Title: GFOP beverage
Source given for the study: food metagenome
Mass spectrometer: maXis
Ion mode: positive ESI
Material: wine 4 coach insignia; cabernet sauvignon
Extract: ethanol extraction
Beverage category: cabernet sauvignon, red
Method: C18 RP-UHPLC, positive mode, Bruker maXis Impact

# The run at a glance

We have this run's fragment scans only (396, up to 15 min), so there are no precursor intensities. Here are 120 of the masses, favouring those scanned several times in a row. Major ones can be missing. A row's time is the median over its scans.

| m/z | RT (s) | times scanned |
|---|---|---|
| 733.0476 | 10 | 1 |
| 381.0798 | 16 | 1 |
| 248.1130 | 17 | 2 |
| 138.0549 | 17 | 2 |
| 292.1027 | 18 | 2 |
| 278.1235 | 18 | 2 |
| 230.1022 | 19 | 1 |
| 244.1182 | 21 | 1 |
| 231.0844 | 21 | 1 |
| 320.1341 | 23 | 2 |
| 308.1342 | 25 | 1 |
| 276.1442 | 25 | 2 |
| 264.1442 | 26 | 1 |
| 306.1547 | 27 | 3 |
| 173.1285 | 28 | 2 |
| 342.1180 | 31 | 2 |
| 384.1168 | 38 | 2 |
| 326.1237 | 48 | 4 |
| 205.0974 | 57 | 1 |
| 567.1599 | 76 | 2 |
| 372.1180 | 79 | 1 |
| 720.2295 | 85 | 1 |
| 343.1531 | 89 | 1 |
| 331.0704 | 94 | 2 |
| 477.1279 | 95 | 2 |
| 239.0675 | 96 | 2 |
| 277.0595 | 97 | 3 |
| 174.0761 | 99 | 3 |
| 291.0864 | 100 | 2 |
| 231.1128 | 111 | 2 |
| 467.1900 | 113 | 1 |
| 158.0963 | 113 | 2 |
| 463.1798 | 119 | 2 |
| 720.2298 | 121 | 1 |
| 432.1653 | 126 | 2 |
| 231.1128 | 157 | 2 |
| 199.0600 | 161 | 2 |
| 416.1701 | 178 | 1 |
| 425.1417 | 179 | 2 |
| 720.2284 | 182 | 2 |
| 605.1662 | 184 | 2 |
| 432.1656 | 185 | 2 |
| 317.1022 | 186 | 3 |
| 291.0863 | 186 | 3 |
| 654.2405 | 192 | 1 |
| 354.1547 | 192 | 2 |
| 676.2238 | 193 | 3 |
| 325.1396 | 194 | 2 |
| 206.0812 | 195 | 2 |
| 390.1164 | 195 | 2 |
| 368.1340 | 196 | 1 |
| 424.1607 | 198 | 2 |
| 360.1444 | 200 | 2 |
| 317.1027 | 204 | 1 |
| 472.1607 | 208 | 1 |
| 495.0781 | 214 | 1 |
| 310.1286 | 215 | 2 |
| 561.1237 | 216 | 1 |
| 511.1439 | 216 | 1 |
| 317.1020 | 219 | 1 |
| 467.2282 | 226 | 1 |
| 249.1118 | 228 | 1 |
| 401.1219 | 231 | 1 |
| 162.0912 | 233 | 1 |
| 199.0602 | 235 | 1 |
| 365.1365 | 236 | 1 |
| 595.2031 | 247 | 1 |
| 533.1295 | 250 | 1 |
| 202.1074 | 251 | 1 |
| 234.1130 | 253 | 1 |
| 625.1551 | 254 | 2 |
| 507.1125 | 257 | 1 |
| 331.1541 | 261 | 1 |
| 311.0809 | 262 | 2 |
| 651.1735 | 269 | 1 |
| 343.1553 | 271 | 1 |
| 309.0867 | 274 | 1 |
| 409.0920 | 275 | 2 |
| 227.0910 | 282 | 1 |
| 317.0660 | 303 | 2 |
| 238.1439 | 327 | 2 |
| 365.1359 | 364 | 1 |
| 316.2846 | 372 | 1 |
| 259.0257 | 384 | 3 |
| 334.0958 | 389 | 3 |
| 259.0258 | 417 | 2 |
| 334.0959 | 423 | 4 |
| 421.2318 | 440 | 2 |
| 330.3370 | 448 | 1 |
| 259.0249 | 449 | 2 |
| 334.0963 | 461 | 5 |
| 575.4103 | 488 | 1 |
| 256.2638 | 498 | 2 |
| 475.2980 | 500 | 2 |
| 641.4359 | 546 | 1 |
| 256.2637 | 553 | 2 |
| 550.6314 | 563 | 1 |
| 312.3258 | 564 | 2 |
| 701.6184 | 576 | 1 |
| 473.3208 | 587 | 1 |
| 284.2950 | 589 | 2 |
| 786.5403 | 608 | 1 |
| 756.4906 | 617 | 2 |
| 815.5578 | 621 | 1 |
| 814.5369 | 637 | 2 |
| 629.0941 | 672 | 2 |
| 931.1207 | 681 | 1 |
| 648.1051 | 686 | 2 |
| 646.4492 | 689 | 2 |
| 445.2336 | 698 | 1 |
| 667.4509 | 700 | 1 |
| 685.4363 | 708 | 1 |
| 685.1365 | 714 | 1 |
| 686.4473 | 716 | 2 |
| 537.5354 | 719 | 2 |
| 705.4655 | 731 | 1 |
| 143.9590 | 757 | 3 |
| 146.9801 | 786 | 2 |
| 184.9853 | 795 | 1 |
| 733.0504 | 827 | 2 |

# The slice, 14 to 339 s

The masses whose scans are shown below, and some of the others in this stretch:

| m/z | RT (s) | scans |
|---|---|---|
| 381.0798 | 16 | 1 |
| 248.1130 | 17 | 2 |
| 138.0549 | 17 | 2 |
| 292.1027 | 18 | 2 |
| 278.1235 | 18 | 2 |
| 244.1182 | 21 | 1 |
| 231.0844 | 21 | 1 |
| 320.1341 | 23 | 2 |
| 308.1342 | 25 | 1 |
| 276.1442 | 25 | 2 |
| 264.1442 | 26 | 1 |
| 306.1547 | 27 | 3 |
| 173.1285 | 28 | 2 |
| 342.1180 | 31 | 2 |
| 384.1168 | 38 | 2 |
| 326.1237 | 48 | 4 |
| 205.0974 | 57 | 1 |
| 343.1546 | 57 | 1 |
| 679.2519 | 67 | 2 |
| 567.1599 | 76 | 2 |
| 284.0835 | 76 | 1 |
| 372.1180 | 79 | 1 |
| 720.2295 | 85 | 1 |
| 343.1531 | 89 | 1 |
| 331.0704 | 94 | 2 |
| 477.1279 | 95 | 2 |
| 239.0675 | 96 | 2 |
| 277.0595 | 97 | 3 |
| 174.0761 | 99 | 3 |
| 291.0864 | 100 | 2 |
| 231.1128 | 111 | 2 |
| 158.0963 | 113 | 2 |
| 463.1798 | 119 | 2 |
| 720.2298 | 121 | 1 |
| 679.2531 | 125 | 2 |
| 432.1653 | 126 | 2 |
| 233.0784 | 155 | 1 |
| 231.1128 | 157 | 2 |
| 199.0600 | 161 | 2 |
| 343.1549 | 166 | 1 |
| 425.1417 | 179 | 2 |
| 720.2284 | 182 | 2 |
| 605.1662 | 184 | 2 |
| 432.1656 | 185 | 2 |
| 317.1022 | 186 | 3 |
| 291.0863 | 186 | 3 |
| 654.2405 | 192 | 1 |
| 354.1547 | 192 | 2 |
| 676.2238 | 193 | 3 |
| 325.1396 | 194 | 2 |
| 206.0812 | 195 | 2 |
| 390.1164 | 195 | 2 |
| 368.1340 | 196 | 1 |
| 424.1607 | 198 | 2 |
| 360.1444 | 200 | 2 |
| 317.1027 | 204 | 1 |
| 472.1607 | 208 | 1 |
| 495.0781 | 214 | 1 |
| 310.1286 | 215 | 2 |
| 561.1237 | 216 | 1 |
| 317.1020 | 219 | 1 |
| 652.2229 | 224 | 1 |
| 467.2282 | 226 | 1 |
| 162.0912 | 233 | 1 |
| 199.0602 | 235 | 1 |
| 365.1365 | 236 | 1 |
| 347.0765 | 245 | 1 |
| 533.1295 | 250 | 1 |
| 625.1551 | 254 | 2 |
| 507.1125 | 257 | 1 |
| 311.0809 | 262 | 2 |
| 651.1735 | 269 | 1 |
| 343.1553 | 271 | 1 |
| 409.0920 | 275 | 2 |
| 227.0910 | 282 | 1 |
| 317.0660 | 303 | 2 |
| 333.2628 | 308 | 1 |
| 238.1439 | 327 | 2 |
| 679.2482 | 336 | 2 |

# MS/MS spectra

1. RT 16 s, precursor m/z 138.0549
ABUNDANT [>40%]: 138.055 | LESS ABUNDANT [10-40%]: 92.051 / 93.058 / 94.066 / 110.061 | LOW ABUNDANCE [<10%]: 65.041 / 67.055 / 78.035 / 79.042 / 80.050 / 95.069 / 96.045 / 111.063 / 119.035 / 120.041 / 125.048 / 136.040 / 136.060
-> Ion formula C7H8NO2+; adduct and structure open. This scan alone may not settle the call.
Peak assignments:
78.035: C5H4N+ loss of C2H4O2
79.042: C5H5N+•
80.050: C5H6N+ loss of C2H2O2
93.058: C6H7N+•
94.066: C6H8N+ loss of CO2
96.045: C5H6NO+ loss of C2H2O
110.061: C6H8NO+ loss of CO
138.055: C7H8NO2+ precursor

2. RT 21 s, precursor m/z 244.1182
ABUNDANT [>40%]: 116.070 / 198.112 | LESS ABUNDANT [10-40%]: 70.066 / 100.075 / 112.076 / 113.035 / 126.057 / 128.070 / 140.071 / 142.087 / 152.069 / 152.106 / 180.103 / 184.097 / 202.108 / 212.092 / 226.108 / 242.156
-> Best ion formula, uncertain: C11H18NO5+. Likely class: Carboxylic acids and derivatives.
Peak assignments:
112.076: C6H10NO+
116.070: C5H10NO2+
128.070: C6H10NO2+
140.071: C7H10NO2+
142.087: C7H12NO2+
180.103: C10H14NO2+ loss of CH2O2 + H2O
184.097: C9H14NO3+ loss of C2H4O2
202.108: C9H16NO4+ loss of C2H2O
212.092: C10H14NO4+ loss of CH4O
226.108: C11H16NO4+ loss of H2O

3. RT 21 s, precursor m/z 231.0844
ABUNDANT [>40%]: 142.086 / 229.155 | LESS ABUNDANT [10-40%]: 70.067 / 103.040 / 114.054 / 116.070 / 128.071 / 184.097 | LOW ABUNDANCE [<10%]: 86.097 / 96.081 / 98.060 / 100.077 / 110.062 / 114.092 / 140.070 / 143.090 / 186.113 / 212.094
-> Low-mass fragments fit 128.071 C6H10NO2+, 114.054 C5H8NO2+, 98.060 C5H8NO+, 96.081 C6H10N+. Formula: undetermined. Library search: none.

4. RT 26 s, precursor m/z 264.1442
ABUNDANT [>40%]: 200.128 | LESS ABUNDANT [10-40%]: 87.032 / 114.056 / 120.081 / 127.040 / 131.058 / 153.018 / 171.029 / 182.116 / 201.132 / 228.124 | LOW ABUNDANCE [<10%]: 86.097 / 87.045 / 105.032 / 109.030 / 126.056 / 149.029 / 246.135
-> Best ion formula, uncertain: C11H22NO6+. The call may need more than this one scan.
Peak assignments:
86.097: C5H12N+
114.056: C5H8NO2+
120.081: C8H10N+
127.040: C6H7O3+
200.128: C10H18NO3+ loss of CH2O2 + H2O
228.124: C11H18NO4+ loss of 2 H2O

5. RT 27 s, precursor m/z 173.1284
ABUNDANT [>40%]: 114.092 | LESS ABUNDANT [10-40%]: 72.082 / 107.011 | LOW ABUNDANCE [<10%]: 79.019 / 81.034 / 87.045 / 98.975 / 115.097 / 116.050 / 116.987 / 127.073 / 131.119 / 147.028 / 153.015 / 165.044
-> Best ion formula, uncertain: C8H17N2O2+. The call may need more than this one scan.
Candidates for C8H16N2O2 [M+H]+, with the chance of each:
N-(4-acetamidobutyl)acetamide, CC(=O)NCCCCNC(C)=O 0.19
not listed 0.81
Peak assignments:
79.019: C5H3O+
81.034: C5H5O+
114.092: C6H12NO+ loss of C2H5NO
131.119: C6H15N2O+ loss of C2H2O

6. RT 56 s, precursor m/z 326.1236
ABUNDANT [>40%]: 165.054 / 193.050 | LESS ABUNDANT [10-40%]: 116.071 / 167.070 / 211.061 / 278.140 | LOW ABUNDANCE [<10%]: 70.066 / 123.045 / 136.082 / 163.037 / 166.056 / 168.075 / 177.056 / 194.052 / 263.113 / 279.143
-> Best ion formula, uncertain: C15H20NO7+.
Peak assignments:
116.071: C5H10NO2+
165.054: C9H9O3+
167.070: C9H11O3+
193.050: C10H9O4+
211.061: C10H11O5+

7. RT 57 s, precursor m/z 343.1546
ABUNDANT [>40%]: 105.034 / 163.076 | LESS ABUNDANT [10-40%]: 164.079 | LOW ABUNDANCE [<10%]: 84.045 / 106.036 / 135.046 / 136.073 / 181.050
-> [M+H]+ of C20H22O5; probably Di(propylene glycol) dibenzoate, CC(COCC(C)OC(=O)c1ccccc1)OC(=O)c1ccccc1 or a near isomer.
Candidates for C20H22O5 [M+H]+, with the chance of each:
Di(propylene glycol) dibenzoate, CC(COCC(C)OC(=O)c1ccccc1)OC(=O)c1ccccc1 0.30
2-(2-benzoyloxypropoxy)propyl benzoate, CC(COC(=O)c1ccccc1)OCC(C)OC(=O)c1ccccc1 0.11
3-(3-benzoyloxypropoxy)propyl benzoate, O=C(OCCCOCCCOC(=O)c1ccccc1)c1ccccc1 0.10
2-(1-benzoyloxypropan-2-yloxy)propyl benzoate, CC(COC(=O)c1ccccc1)OC(C)COC(=O)c1ccccc1 0.09
not listed 0.40
Peak assignments:
105.034: C7H5O+
163.076: C10H11O2+
181.050: C9H9O4+

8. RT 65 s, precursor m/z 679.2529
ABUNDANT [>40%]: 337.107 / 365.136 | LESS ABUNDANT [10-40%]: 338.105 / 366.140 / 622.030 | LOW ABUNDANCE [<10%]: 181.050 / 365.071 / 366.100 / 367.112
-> Ranked ion formulas (unconfirmed): C26H44N2NaO17+, score 0.08. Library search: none.

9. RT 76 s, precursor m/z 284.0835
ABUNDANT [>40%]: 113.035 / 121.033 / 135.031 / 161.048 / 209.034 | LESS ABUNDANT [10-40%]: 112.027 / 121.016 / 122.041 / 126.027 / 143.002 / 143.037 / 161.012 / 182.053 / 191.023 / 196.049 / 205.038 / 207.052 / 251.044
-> Low-mass fragments fit 113.035 C4H5N2O2+. Formula: undetermined. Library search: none.

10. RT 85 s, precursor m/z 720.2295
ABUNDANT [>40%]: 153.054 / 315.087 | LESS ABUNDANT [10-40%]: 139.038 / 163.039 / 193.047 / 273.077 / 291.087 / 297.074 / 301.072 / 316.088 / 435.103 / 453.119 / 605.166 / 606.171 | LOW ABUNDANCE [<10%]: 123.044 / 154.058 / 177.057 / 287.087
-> Best ion formula, uncertain: C37H38NO14+.
Peak assignments:
123.044: C7H7O2+
153.054: C8H9O3+
163.039: C9H7O3+
291.087: C15H15O6+
301.072: C16H13O6+
315.087: C17H15O6+
453.119: C24H21O9+
605.166: C32H29O12+

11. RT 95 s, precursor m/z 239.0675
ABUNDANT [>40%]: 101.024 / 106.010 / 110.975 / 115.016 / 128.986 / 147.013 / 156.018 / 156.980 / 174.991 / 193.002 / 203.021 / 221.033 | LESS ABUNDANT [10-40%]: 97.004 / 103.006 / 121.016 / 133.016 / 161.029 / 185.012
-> Low-mass fragments fit 101.024 C4H5O3+. Formula: undetermined. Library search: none.

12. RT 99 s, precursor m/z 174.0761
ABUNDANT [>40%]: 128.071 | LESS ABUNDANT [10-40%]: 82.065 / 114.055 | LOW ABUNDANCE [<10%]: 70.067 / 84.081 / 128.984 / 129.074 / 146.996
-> C7H12NO4+; most likely C7H11NO4 as [M+H]+. No structure assigned.
Peak assignments:
82.065: C5H8N+ loss of C2H4O4
84.081: C5H10N+ loss of C2H2O4
114.055: C5H8NO2+ loss of C2H4O2
128.071: C6H10NO2+ loss of CH2O2

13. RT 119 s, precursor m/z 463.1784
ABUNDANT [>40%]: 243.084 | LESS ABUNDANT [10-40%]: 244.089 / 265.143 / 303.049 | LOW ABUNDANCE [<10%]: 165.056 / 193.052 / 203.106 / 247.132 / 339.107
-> Formula: undetermined. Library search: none.

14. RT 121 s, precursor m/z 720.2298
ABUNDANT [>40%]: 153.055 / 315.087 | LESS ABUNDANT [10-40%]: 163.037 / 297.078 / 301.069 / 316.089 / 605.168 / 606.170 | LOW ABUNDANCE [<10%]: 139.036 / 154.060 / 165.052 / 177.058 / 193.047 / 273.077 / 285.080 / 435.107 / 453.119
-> Best ion formula, uncertain: C37H38NO14+.
Peak assignments:
153.055: C8H9O3+
273.077: C15H13O5+
297.078: C20H11NO2+•
315.087: C17H15O6+
435.107: C24H19O8+
453.119: C24H21O9+

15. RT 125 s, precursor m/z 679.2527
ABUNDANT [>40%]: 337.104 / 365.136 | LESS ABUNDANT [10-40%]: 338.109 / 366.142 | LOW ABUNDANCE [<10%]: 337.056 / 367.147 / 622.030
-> Ranked ion formulas (unconfirmed): C38H40NaO10+, score 0.15. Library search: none.

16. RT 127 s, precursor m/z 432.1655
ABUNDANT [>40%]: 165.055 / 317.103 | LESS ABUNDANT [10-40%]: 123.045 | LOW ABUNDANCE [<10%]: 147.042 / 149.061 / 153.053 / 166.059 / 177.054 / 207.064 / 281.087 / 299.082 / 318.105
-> Best ion formula, uncertain: C22H26NO8+.
Peak assignments:
123.045: C7H7O2+
165.055: C9H9O3+
207.064: C11H11O4+
317.103: C17H17O6+

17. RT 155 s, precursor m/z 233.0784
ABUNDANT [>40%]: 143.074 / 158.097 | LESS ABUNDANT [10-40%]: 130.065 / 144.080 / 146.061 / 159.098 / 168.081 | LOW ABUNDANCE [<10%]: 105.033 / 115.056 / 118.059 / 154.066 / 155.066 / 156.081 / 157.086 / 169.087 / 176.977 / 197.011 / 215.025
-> Low-mass fragments fit 157.086 C8H13O3+, 156.081 C11H10N+, 130.065 C9H8N+. Often a marker: 130.065 (indole methylene); isomers are possible. Formula: undetermined. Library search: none.

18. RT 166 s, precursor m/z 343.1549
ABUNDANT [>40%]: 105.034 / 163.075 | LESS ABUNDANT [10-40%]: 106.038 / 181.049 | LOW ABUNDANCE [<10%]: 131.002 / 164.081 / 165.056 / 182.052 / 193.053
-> [M+H]+ of C20H22O5; probably Di(propylene glycol) dibenzoate, CC(COCC(C)OC(=O)c1ccccc1)OC(=O)c1ccccc1 or a near isomer.
Candidates for C20H22O5 [M+H]+, with the chance of each:
Di(propylene glycol) dibenzoate, CC(COCC(C)OC(=O)c1ccccc1)OC(=O)c1ccccc1 0.30
2-(2-benzoyloxypropoxy)propyl benzoate, CC(COC(=O)c1ccccc1)OCC(C)OC(=O)c1ccccc1 0.11
3-(3-benzoyloxypropoxy)propyl benzoate, O=C(OCCCOCCCOC(=O)c1ccccc1)c1ccccc1 0.10
2-(1-benzoyloxypropan-2-yloxy)propyl benzoate, CC(COC(=O)c1ccccc1)OC(C)COC(=O)c1ccccc1 0.09
not listed 0.40
Peak assignments:
105.034: C7H5O+
163.075: C10H11O2+
181.049: C9H9O4+

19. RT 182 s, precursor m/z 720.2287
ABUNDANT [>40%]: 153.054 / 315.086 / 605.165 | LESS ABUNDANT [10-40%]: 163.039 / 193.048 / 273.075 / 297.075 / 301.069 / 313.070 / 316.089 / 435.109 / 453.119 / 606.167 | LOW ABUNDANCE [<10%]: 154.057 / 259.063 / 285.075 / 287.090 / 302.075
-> Best ion formula, uncertain: C37H38NO14+.
Peak assignments:
153.054: C8H9O3+
163.039: C9H7O3+
297.075: C17H13O5+
313.070: C17H13O6+
315.086: C17H15O6+
435.109: C24H19O8+
453.119: C24H21O9+
605.165: C32H29O12+

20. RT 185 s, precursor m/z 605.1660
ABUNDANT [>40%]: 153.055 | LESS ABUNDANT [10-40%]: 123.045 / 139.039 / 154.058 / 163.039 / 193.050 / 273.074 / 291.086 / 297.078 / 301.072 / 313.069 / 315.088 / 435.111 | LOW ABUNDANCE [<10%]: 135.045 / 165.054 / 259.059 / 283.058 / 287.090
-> C32H29O12+; most likely C32H28O12 as [M+H]+. No structure assigned. Likely class: Flavonoids.
Peak assignments:
123.045: C7H7O2+
135.045: C8H7O2+
139.039: C7H7O3+
153.055: C8H9O3+
163.039: C9H7O3+
193.050: C10H9O4+
291.086: C15H15O6+
301.072: C16H13O6+
315.088: C17H15O6+

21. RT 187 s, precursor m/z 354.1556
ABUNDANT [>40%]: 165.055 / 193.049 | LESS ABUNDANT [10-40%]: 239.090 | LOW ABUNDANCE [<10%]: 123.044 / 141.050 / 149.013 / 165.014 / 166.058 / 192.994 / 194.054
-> Best ion formula, uncertain: C17H24NO7+.
Peak assignments:
123.044: C7H7O2+
165.055: C9H9O3+
193.049: C10H9O4+

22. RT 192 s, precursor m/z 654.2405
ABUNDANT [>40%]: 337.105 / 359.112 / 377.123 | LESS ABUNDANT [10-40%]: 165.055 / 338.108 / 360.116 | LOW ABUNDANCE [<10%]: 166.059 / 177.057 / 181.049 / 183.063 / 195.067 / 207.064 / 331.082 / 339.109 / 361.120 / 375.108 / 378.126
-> Ranked ion formulas (unconfirmed): C34H37N3NaO9+, score 0.25. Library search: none.

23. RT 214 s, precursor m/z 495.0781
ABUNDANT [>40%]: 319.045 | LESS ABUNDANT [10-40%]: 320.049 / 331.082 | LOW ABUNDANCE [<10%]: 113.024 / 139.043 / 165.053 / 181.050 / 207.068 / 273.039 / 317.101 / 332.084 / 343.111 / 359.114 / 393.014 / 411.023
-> [M+H]+ of C21H18O14; a weak lead is Myricetin 3-glucuronide, O=C(O)C1OC(Oc2c(-c3cc(O)c(O)c(O)c3)oc3cc(O)cc(O)c3c2=O)C(O)C(O)C1O or something close to it. Likely class: Flavonoids.
Candidates for C21H18O14 [M+H]+, with the chance of each:
Myricetin 3-glucuronide, O=C(O)C1OC(Oc2c(-c3cc(O)c(O)c(O)c3)oc3cc(O)cc(O)c3c2=O)C(O)C(O)C1O 0.13
not listed 0.87
Peak assignments:
113.024: C5H5O3+
319.045: C15H11O8+
331.082: C17H15O7+

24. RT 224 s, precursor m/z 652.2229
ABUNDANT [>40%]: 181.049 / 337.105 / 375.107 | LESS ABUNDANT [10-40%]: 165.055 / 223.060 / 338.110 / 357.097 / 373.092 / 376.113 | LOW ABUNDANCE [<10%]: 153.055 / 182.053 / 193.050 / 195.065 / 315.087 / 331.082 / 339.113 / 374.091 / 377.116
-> Low-mass fragments fit 153.055 C8H9O3+. Formula: undetermined. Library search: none.

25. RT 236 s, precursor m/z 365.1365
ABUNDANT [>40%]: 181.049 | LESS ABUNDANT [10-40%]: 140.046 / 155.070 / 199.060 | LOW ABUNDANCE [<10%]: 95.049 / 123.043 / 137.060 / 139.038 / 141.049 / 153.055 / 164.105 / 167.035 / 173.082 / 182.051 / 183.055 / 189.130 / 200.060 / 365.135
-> Low-mass fragments fit 173.082 C9H9N4+, 155.070 C8H11O3+, 153.055 C8H9O3+. Formula: undetermined. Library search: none.

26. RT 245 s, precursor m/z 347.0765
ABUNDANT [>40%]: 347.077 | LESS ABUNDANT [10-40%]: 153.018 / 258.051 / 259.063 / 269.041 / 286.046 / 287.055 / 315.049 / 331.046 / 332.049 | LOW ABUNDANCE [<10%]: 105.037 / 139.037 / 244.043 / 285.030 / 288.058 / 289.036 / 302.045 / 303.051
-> Mass differences fit C2H4O2 to 287.055. Formula: undetermined. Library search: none.

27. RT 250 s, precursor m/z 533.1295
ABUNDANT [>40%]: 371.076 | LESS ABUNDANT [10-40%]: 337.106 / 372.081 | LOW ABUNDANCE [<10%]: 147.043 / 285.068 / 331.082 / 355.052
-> C25H25O13+; most likely C25H24O13 as [M+H]+. No structure assigned.
Candidates for C25H24O13 [M+H]+, with the chance of each:
Oxovitisin A, COc1cc(-c2oc3cc(=O)cc4oc(O)cc(c2OC2OC(CO)C(O)C(O)C2O)c43)cc(OC)c1O 0.44
not listed 0.56
Peak assignments:
331.082: C17H15O7+
337.106: C20H17O5+
371.076: C19H15O8+

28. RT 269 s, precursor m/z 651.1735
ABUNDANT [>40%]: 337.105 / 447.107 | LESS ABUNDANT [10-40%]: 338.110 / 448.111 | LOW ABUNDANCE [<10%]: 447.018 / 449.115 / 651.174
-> Formula: undetermined. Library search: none.

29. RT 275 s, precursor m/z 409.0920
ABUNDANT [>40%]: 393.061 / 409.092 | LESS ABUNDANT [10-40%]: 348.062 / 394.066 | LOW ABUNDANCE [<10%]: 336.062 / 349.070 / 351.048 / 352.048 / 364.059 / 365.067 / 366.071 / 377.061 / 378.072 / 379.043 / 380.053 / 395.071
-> C22H17O8+; most likely C22H16O8 as [M+H]+. No structure assigned.
Candidates for C22H16O8 [M+H]+, with the chance of each:
COc1cc2oc3c(c2cc1OC)C(=O)c1oc2cc(OC)c(OC)cc2c1C3=O 0.15
not listed 0.85
Peak assignments:
348.062: C20H12O6+•
349.070: C20H13O6+ loss of C2H4O2
364.059: C20H12O7+•
365.067: C20H13O7+ loss of C2H4O
393.061: C21H13O8+ loss of CH4
409.092: C22H17O8+ precursor

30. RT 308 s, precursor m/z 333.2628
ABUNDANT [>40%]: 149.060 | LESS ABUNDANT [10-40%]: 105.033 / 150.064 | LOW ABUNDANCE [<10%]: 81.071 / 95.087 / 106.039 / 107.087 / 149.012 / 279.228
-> Ranked ion formulas (unconfirmed): C18H37O5+, score 0.54. Top candidate: [M+H]+ of C18H36O5. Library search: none.

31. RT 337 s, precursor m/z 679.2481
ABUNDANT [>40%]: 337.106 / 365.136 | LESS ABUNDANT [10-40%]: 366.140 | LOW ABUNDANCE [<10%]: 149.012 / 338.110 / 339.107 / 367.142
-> Ranked ion formulas (unconfirmed): C33H40N2NaO12+, score 0.10. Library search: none.

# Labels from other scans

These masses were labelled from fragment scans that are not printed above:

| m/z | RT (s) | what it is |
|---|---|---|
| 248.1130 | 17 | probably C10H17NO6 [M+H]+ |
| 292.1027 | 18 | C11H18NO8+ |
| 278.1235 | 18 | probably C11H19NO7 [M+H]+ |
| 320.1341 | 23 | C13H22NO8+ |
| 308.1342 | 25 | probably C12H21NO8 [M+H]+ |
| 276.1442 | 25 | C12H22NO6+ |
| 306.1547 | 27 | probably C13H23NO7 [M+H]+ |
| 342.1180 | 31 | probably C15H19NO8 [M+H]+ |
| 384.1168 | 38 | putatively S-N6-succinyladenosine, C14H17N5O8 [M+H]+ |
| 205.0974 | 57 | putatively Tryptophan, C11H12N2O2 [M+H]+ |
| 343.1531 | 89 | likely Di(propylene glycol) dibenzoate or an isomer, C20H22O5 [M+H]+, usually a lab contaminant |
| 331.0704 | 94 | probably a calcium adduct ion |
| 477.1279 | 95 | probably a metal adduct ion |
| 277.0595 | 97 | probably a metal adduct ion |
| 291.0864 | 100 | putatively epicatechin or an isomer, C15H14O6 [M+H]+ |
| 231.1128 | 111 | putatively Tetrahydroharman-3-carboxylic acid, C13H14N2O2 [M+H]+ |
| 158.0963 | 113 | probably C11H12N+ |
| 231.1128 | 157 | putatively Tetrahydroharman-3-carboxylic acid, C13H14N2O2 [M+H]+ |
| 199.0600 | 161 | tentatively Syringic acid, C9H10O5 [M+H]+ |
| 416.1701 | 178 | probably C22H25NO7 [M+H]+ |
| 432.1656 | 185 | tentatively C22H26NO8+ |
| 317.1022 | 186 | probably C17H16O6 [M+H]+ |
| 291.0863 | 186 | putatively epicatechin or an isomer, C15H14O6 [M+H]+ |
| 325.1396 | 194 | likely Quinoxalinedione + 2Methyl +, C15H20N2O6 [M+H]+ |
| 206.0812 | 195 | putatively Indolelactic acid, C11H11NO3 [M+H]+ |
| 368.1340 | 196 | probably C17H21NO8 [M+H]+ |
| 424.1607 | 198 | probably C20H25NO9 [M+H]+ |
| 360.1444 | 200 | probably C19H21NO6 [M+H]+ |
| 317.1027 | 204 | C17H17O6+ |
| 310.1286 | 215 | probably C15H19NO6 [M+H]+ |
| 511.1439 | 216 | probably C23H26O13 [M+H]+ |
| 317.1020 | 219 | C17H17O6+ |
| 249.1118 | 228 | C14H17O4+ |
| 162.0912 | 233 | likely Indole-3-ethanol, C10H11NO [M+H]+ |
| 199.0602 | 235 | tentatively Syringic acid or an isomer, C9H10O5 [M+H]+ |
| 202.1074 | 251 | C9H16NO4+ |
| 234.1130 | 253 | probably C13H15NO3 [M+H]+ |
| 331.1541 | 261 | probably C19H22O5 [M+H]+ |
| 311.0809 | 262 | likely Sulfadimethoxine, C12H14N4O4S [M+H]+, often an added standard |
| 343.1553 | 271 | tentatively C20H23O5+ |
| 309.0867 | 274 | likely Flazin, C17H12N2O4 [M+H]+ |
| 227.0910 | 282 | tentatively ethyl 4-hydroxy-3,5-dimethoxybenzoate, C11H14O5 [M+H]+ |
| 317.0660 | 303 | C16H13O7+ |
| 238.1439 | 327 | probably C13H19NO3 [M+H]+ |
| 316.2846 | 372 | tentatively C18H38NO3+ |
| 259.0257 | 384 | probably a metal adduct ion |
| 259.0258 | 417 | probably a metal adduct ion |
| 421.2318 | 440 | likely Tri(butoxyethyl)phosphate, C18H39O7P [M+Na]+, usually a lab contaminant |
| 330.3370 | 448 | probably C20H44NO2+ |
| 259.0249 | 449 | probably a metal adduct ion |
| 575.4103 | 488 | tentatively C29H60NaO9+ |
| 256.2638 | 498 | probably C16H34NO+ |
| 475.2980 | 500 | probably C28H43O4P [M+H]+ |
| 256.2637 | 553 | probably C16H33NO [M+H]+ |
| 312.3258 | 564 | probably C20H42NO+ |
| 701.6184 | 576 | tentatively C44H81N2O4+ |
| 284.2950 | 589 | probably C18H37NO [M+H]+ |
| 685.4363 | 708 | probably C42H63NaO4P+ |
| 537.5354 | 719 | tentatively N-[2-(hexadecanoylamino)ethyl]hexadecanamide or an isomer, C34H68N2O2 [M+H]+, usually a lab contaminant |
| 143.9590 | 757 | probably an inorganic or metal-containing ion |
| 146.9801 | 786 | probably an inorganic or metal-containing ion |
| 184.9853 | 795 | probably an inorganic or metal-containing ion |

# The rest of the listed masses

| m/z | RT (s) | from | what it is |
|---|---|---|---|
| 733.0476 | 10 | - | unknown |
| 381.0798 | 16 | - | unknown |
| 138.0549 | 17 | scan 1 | probably C7H8NO2+ |
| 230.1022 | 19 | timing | probably [M+H-H2O]+ of the molecule that gives 248.1130 (C10H17NO6) |
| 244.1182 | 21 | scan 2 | tentatively C11H18NO5+ |
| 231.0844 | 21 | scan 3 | unknown |
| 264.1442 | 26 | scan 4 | tentatively C11H22NO6+ |
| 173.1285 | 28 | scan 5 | tentatively C8H17N2O2+ |
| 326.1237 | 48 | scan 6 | tentatively C15H20NO7+ |
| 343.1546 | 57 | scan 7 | likely Di(propylene glycol) dibenzoate or an isomer, C20H22O5 [M+H]+, usually a lab contaminant |
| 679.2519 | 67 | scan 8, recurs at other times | unknown (perhaps background, or a peak's tail) |
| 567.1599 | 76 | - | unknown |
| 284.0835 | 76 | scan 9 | unknown |
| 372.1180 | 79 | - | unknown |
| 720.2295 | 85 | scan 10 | tentatively C37H38NO14+ |
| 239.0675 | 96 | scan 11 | unknown |
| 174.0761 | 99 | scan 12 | probably C7H11NO4 [M+H]+ |
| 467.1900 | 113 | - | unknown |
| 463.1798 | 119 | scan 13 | unknown |
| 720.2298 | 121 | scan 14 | tentatively C37H38NO14+ |
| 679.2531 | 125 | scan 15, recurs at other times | unknown (perhaps background, or a peak's tail) |
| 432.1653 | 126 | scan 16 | tentatively C22H26NO8+ |
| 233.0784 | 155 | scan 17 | unknown |
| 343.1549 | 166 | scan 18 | likely Di(propylene glycol) dibenzoate or an isomer, C20H22O5 [M+H]+, usually a lab contaminant |
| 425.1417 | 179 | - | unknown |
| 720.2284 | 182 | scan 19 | tentatively C37H38NO14+ |
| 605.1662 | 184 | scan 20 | probably C32H28O12 [M+H]+ |
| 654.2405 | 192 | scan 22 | unknown |
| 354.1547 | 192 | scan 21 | tentatively C17H24NO7+ |
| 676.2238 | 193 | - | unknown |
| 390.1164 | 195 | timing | probably [M+Na]+ of the molecule that gives 368.1340 (C17H21NO8) |
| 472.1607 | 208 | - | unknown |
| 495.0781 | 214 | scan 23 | tentatively Myricetin 3-glucuronide or an isomer, C21H18O14 [M+H]+ |
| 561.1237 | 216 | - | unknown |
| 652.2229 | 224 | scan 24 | unknown |
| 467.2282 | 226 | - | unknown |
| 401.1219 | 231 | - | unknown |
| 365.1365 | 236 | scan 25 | unknown |
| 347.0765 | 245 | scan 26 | unknown |
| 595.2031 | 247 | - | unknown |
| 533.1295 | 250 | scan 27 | probably C25H24O13 [M+H]+ |
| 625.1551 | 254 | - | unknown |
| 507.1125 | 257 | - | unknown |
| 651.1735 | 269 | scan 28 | unknown |
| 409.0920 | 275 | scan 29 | probably C22H16O8 [M+H]+ |
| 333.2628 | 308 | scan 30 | unknown |
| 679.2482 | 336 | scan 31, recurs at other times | unknown (perhaps background, or a peak's tail) |
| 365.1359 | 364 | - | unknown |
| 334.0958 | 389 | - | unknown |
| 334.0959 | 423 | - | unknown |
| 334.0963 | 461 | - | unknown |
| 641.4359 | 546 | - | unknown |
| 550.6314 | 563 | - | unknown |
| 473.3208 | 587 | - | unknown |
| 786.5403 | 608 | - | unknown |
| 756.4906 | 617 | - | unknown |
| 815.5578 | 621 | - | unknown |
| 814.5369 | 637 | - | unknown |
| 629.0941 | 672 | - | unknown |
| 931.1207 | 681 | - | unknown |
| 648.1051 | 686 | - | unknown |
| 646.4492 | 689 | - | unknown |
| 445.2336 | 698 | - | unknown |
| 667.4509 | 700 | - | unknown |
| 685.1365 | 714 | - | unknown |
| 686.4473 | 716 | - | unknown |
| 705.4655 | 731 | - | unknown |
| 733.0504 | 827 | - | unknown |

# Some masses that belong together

- At 17 s, 2 masses probably come from one molecule, C10H17NO6: 248.1130 [M+H]+ and 230.1022 [M+H-H2O]+.
- At 196 s, 2 masses probably come from one molecule, C17H21NO8: 368.1340 [M+H]+ and 390.1164 [M+Na]+.